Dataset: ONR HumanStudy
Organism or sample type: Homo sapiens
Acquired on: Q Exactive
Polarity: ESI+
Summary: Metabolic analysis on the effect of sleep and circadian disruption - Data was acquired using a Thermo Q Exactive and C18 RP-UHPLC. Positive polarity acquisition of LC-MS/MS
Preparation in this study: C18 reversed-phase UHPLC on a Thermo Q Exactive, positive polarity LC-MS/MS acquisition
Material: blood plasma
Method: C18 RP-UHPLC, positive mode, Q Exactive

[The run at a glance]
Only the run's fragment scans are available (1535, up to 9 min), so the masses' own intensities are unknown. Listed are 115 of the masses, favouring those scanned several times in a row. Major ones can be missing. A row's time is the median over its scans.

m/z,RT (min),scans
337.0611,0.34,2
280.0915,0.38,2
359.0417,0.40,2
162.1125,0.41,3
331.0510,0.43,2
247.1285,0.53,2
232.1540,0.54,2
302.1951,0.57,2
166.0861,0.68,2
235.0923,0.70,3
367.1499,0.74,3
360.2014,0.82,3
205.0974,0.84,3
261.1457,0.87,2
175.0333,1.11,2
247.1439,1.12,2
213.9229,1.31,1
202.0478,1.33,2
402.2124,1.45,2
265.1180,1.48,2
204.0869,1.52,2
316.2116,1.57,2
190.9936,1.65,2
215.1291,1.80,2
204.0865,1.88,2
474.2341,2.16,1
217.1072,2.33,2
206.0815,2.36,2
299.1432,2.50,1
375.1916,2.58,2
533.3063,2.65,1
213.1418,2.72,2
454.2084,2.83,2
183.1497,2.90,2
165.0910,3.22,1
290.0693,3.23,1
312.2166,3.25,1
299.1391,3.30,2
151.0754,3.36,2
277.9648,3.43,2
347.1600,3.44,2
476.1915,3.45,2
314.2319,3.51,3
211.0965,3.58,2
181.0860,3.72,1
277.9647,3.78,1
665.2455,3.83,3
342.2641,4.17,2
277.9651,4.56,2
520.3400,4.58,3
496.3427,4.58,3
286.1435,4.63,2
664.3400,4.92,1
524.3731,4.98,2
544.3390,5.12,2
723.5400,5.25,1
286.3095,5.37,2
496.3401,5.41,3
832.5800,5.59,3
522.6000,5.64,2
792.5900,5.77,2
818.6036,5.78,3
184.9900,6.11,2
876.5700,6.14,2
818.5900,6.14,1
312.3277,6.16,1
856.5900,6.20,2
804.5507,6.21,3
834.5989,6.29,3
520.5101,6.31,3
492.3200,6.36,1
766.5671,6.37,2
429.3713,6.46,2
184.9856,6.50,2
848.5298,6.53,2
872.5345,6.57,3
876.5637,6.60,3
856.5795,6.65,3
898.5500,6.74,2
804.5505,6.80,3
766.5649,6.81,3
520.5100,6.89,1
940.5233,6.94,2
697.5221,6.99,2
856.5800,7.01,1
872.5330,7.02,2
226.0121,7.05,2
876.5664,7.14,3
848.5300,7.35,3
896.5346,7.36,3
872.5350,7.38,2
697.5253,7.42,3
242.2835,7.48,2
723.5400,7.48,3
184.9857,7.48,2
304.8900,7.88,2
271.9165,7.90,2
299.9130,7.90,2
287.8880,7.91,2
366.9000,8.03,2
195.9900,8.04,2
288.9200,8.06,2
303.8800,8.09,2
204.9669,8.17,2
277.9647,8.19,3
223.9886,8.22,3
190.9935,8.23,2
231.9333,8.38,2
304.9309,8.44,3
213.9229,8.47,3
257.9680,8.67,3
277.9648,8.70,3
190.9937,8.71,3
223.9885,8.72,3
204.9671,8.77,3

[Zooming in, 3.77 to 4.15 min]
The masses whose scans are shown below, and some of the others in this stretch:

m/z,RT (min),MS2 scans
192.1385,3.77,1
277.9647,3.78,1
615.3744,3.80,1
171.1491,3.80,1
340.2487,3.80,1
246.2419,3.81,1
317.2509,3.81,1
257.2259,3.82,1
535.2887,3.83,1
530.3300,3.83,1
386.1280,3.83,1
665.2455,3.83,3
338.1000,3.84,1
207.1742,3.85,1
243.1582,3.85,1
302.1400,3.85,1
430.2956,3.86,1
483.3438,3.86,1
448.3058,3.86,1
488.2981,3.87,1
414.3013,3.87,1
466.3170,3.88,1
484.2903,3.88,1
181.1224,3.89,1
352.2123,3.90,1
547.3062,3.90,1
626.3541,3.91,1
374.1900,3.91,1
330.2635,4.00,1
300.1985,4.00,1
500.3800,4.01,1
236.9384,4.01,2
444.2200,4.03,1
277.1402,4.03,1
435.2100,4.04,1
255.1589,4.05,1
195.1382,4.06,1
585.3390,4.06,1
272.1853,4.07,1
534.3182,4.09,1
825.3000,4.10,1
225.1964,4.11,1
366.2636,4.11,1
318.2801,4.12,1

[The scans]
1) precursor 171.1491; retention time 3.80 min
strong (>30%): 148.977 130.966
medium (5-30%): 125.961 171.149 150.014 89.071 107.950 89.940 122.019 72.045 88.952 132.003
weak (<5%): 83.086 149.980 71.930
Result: Ion formula probably C9H19N2O+. Some main peaks are unassigned, so the spectrum may be mixed.

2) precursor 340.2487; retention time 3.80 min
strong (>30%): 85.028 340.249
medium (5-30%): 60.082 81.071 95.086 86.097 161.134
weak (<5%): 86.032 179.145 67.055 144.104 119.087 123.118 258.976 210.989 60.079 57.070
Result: Probably CAR 12:2, C19H33NO4, as [M+H]+. (p = 0.78).
Peaks:
  340.249 C19H34NO4+ (precursor)
  119.087 C9H11+
  95.086 C7H11+
  86.097 C5H12N+
  85.028 C4H5O2+
  81.071 C6H9+
  67.055 C5H7+
  60.082 C3H10N+

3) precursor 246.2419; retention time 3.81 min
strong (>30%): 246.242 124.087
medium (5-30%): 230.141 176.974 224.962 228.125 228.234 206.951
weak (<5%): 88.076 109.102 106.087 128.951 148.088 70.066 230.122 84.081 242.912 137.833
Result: Ion formula probably C14H32NO2+.

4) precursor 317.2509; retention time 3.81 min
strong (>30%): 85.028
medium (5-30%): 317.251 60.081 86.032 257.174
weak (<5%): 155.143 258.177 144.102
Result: Ion formula probably C17H34NO4+. The selected precursor is its M+1 isotope peak. (p = 0.79)

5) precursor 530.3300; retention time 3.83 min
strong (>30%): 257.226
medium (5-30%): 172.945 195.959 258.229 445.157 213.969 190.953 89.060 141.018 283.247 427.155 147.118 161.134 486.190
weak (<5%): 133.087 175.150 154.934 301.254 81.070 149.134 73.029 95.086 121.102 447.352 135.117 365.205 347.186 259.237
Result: Ion formula probably C27H48NO9+. This ion alone may not settle the call. Some main peaks are unassigned, so the spectrum may be mixed.

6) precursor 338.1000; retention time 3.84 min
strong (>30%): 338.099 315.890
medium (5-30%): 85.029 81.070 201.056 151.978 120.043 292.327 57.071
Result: Fragments with one fitting formula: 85.029 C4H5O2+, 81.070 C6H9+, 57.071 C4H9+.

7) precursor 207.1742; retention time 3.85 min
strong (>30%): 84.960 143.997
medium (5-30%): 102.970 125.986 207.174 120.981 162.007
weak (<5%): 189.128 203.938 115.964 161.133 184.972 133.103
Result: Ion formula probably C14H23O+. This scan alone may not settle the call. Some main peaks are unassigned, so the spectrum may be mixed.

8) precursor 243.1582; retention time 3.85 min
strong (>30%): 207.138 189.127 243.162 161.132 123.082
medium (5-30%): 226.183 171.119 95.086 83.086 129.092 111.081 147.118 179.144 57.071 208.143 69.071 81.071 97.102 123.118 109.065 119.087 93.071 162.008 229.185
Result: Precursor loses 2 H2O to 207.138, 3 H2O to 189.127. Fragments with one fitting formula: 129.092 C7H13O2+, 111.081 C7H11O+, 109.065 C7H9O+, 95.086 C7H11+, 93.071 C7H9+, 83.086 C6H11+, 81.071 C6H9+, 69.071 C5H9+, 57.071 C4H9+. Tentative formulas, best first: C13H23O4+, score 0.44. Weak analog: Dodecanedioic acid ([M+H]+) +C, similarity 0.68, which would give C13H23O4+.

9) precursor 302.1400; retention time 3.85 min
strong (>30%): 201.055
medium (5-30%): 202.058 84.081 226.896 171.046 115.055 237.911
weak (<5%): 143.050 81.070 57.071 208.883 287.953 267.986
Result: Ion formula probably C17H20NO4+. (p = 0.59).
Peaks:
  201.055 C12H9O3+
  115.055 C9H7+
  84.081 C5H10N+

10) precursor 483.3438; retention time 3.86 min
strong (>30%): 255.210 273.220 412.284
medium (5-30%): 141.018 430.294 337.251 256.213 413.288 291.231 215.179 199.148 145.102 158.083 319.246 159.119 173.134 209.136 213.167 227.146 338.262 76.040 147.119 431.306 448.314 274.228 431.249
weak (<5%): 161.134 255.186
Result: Ion formula probably C26H47N2O6+. (p = 0.58).
Peaks:
  430.294 C26H40NO4+ (loss of 2 H2O + NH3)
  412.284 C26H38NO3+
  337.251 C24H33O+
  319.246 C17H35O5+
  291.231 C19H31O2+
  273.220 C19H29O+
  255.210 C19H27+
  255.186 C17H23N2+
  215.179 C16H23+
  199.148 C15H19+
  145.102 C11H13+
  141.018 C6H5O4+
  76.040 C2H6NO2+

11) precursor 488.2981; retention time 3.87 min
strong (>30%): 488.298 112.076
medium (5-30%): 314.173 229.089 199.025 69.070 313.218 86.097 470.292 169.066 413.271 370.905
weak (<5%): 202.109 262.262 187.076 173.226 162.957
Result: [M+Na]+ of C26H43NO6; a weak lead is glycocholic acid, CC(CCC(=O)NCC(=O)O)C1CCC2C3C(O)CC4CC(O)CCC4(C)C3CC(O)C12C or something close to it. (p = 0.68). Likely class: Steroids and steroid derivatives. This scan alone may not settle the call.
Peaks:
  488.298 C26H43NNaO6+ (precursor)
  413.271 C26H37O4+
  314.173 C17H25NNaO3+
  313.218 C21H29O2+
  199.025 C8H7O6+
  187.076 C12H11O2+
  112.076 C6H10NO+
  86.097 C5H12N+
  69.070 C5H9+

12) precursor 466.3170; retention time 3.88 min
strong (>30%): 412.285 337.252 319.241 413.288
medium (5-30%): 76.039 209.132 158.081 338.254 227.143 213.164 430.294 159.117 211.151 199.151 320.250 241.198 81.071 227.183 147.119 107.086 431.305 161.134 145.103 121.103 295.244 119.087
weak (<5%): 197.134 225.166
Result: Elutes with scan 11, and the two masses fit one molecule, C26H43NO6, as [M+Na]+ there and [M+H]+ here. glycocholic acid, C26H43NO6, [M+H]+, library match (level 2). SMILES CC(CCC(=O)NCC(=O)O)C1CCC2C3C(O)CC4CC(O)CCC4(C)C3CC(O)C12C. (Lipids and lipid-like molecules / Steroids and steroid derivatives).
Peaks:
  430.294 C26H40NO4+ (loss of 2 H2O)
  412.285 C26H38NO3+ (loss of 3 H2O)
  337.252 C24H33O+
  319.241 C24H31+
  227.143 C16H19O+
  213.164 C16H21+
  209.132 C16H17+
  159.117 C12H15+
  158.081 C7H12NO3+ (piece *C(C)CCC(=O)NCC(=O)O)
  107.086 C8H11+
  81.071 C6H9+
  76.039 C2H6NO2+

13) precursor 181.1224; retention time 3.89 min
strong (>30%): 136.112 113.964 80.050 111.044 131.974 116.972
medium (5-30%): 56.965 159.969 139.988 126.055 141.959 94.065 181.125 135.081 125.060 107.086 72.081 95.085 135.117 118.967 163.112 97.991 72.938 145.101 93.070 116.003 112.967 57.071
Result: Likely formula C11H16O2 ([M+H]+, ion C11H17O2+). Some main peaks are unassigned, so the spectrum may be mixed.

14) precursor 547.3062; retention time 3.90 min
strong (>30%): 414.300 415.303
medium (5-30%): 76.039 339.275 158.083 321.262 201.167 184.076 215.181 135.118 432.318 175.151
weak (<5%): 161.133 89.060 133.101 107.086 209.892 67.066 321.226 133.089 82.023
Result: Ion formula probably C26H47N2O8S+. (p = 0.69).
Structure candidates for C26H43NO8S [M+NH4]+, most likely first:
  CC(CCC(=O)NCC(=O)O)C1CCC2C3C(O)CC4CC(OS(=O)(=O)O)CCC4(C)C3CCC12C: 25%
  glycochenodeoxycholic acid 7-sulfate, CC(CCC(=O)NCC(=O)O)C1CCC2C3C(OS(=O)(=O)O)CC4CC(O)CCC4(C)C3CCC12C: 5%
  glycodeoxycholic acid 3-sulfate, CC(CCC(=O)NCC(=O)O)C1CCC2C3CCC4CC(OS(=O)(=O)O)CCC4(C)C3CC(O)C12C: 5%
  other: 65%
Peaks:
  215.181 C16H23+
  201.167 C12H25S+
  184.076 C12H10NO+
  175.151 C10H23S+
  161.133 C12H17+
  158.083 C10H10N2+•
  76.039 C2H6NO2+

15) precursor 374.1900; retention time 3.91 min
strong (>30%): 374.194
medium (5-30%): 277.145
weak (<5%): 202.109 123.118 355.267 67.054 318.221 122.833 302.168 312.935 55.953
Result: Fragments with one fitting formula: 123.118 C9H15+, 67.054 C5H7+. Tentative formulas, best first: C20H28N3O2S+, score 0.34.

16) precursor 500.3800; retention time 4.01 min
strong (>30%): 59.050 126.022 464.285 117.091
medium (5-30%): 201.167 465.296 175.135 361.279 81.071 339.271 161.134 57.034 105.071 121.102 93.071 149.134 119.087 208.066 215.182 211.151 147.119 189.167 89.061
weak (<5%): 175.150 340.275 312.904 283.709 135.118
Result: [M+NH4]+ of C24H50O9, probably PPG (8), CC(O)COC(C)COC(C)COC(C)COC(C)COC(C)COC(C)COC(C)CO. This scan alone may not settle the call. (p = 0.75).
Structure candidates for C24H50O9 [M+NH4]+, most likely first:
  PPG (8), CC(O)COC(C)COC(C)COC(C)COC(C)COC(C)COC(C)COC(C)CO: 75%
  other: 25%
Peaks:
  175.135 C12H17N+•
  117.091 C6H13O2+
  93.071 C7H9+
  89.061 C4H9O2+ (piece *COC(C)CO)
  81.071 C6H9+
  59.050 C3H7O+
  57.034 C3H5O+

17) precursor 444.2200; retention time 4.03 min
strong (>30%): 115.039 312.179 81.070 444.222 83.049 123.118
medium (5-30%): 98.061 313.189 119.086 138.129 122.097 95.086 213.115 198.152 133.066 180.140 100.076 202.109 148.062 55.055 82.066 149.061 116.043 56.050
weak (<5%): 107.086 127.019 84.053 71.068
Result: Precursor loses C5H8O4 to 312.179. Fragments with one fitting formula: 122.097 C8H12N+, 119.086 C9H11+, 115.039 C5H7O3+, 100.076 C5H10NO+, 98.061 C5H8NO+, 95.086 C7H11+, 82.066 C5H8N+, 81.070 C6H9+, 56.050 C3H6N+, 55.055 C4H7+.

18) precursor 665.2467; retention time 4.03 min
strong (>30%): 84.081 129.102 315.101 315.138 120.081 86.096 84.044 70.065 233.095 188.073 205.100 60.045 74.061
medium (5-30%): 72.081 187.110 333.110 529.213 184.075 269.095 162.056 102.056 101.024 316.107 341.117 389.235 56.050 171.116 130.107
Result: Fragments with one fitting formula: 120.081 C8H10N+, 102.056 C4H8NO2+, 101.024 C4H5O3+, 86.096 C5H12N+, 84.081 C5H10N+, 84.044 C4H6NO+, 74.061 C3H8NO+, 72.081 C4H10N+, 70.065 C4H8N+, 60.045 C2H6NO+, 56.050 C3H6N+. Commonly read as 120.081 (phenylalanine immonium), 84.081 (lysine or pipecolate immonium), 84.044 (glutamate or glutamine fragment), though other structures fit.

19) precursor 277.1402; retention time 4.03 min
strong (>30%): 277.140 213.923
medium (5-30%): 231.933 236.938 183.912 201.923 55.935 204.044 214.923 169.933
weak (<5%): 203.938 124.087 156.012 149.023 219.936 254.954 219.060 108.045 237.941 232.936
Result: Ion formula probably C14H22NaO4+. This ion alone may not settle the call.

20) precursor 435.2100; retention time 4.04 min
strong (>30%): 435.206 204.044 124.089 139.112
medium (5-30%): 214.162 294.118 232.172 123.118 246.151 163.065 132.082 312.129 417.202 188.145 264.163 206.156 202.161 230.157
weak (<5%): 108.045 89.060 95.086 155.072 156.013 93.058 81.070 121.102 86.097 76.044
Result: Fragments with one fitting formula: 132.082 C9H10N+, 108.045 C6H6NO+, 95.086 C7H11+, 89.060 C4H9O2+, 81.070 C6H9+.

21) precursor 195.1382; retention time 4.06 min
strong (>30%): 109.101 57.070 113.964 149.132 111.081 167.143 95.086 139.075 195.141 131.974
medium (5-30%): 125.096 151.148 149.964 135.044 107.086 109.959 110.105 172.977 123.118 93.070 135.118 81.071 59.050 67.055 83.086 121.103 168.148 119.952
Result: Likely formula C12H18O2 ([M+H]+, ion C12H19O2+). (p = 0.71).
Peaks:
  167.143 C11H19O+ (loss of CO)
  151.148 C11H19+ (loss of CO2)
  149.132 C11H17+ (loss of CH2O2)
  139.075 C8H11O2+ (loss of C4H8)
  125.096 C8H13O+ (loss of C4H6O)
  111.081 C7H11O+ (loss of C5H8O)
  109.101 C8H13+ (loss of C4H6O2)
  107.086 C8H11+ (loss of C4H8O2)
  95.086 C7H11+
  93.070 C7H9+
  83.086 C6H11+
  81.071 C6H9+
  67.055 C5H7+
  59.050 C3H7O+
  57.070 C4H9+

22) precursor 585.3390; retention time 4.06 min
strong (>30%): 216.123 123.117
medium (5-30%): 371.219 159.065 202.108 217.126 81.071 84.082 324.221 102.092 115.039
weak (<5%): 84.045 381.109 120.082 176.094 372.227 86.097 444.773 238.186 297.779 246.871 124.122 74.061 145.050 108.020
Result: Ion formula probably C29H49N2O10+. (p = 0.58).
Peaks:
  371.219 C18H31N2O6+
  216.123 C10H18NO4+
  202.108 C9H16NO4+
  159.065 C7H11O4+
  123.117 C9H15+
  115.039 C5H7O3+
  102.092 C5H12NO+
  84.082 C5H10N+
  84.045 C4H6NO+
  81.071 C6H9+

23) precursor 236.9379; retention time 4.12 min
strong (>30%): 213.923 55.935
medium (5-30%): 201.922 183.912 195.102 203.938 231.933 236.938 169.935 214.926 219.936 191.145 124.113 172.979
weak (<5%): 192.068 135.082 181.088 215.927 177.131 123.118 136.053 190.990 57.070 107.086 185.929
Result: Reads as inorganic or metal-containing ion. (p = 0.80)

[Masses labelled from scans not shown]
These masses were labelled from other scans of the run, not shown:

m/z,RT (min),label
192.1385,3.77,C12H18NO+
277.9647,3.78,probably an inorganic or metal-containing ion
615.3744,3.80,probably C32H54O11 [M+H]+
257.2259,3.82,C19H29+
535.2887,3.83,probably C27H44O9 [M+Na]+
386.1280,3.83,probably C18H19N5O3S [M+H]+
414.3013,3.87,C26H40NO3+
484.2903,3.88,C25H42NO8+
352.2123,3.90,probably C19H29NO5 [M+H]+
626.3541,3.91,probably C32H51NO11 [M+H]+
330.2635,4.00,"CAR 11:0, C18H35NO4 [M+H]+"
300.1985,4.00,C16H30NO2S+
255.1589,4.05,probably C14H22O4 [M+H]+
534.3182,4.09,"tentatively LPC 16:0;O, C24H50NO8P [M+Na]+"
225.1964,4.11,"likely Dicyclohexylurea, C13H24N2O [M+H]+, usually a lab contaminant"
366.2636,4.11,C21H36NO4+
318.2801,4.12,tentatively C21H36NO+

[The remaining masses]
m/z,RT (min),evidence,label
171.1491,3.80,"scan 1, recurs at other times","tentatively C9H19N2O+ (the spectrum may be mixed) (perhaps background, or a peak's tail)"
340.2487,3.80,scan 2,"likely CAR 12:2, C19H33NO4 [M+H]+"
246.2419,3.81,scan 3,tentatively C14H32NO2+
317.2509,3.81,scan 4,perhaps an isotope peak of C17H34NO4+
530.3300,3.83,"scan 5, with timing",probably [M+NH4]+ of the molecule that gives 535.2887 (C27H44O9)
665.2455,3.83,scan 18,unlabelled
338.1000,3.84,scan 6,unlabelled
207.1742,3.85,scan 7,tentatively C14H23O+ (the spectrum may be mixed)
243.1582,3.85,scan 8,unlabelled
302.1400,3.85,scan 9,tentatively C17H20NO4+
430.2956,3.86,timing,probably [M+H-2H2O]+ of the molecule that gives 466.3170 (putatively glycocholic acid)
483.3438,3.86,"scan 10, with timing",probably [M+NH4]+ of the molecule that gives 466.3170 (putatively glycocholic acid)
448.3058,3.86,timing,probably [M+H-H2O]+ of the molecule that gives 466.3170 (putatively glycocholic acid)
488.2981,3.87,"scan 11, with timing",probably [M+Na]+ of the molecule that gives 466.3170 (putatively glycocholic acid)
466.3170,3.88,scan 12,"putatively glycocholic acid, C26H43NO6 [M+H]+"
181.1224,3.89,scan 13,probably C11H16O2 [M+H]+ (the spectrum may be mixed)
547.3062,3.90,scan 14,tentatively C26H47N2O8S+
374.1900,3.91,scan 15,unlabelled
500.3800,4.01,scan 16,"likely PPG (8), C24H50O9 [M+NH4]+, usually a lab contaminant"
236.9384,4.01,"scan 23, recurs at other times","probably an inorganic or metal-containing ion (perhaps background, or a peak's tail)"
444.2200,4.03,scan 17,unlabelled
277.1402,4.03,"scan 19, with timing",probably [M+Na]+ of the molecule that gives 255.1589 (C14H22O4)
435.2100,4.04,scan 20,unlabelled
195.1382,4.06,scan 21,probably C12H18O2 [M+H]+
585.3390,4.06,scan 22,tentatively C29H49N2O10+
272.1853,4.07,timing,probably [M+NH4]+ of the molecule that gives 255.1589 (C14H22O4)
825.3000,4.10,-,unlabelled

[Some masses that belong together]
- At 3.83 min, 2 masses probably come from one molecule, C27H44O9: 535.2887 [M+Na]+ and 530.3300 [M+NH4]+.
- At 3.88 min, 5 masses probably come from one molecule, putatively glycocholic acid (C26H43NO6): 466.3170 [M+H]+, 488.2981 [M+Na]+, 483.3438 [M+NH4]+, 448.3058 [M+H-H2O]+ and 430.2956 [M+H-2H2O]+.
- At 4.05 min, 3 masses probably come from one molecule, C14H22O4: 255.1589 [M+H]+, 277.1402 [M+Na]+ and 272.1853 [M+NH4]+.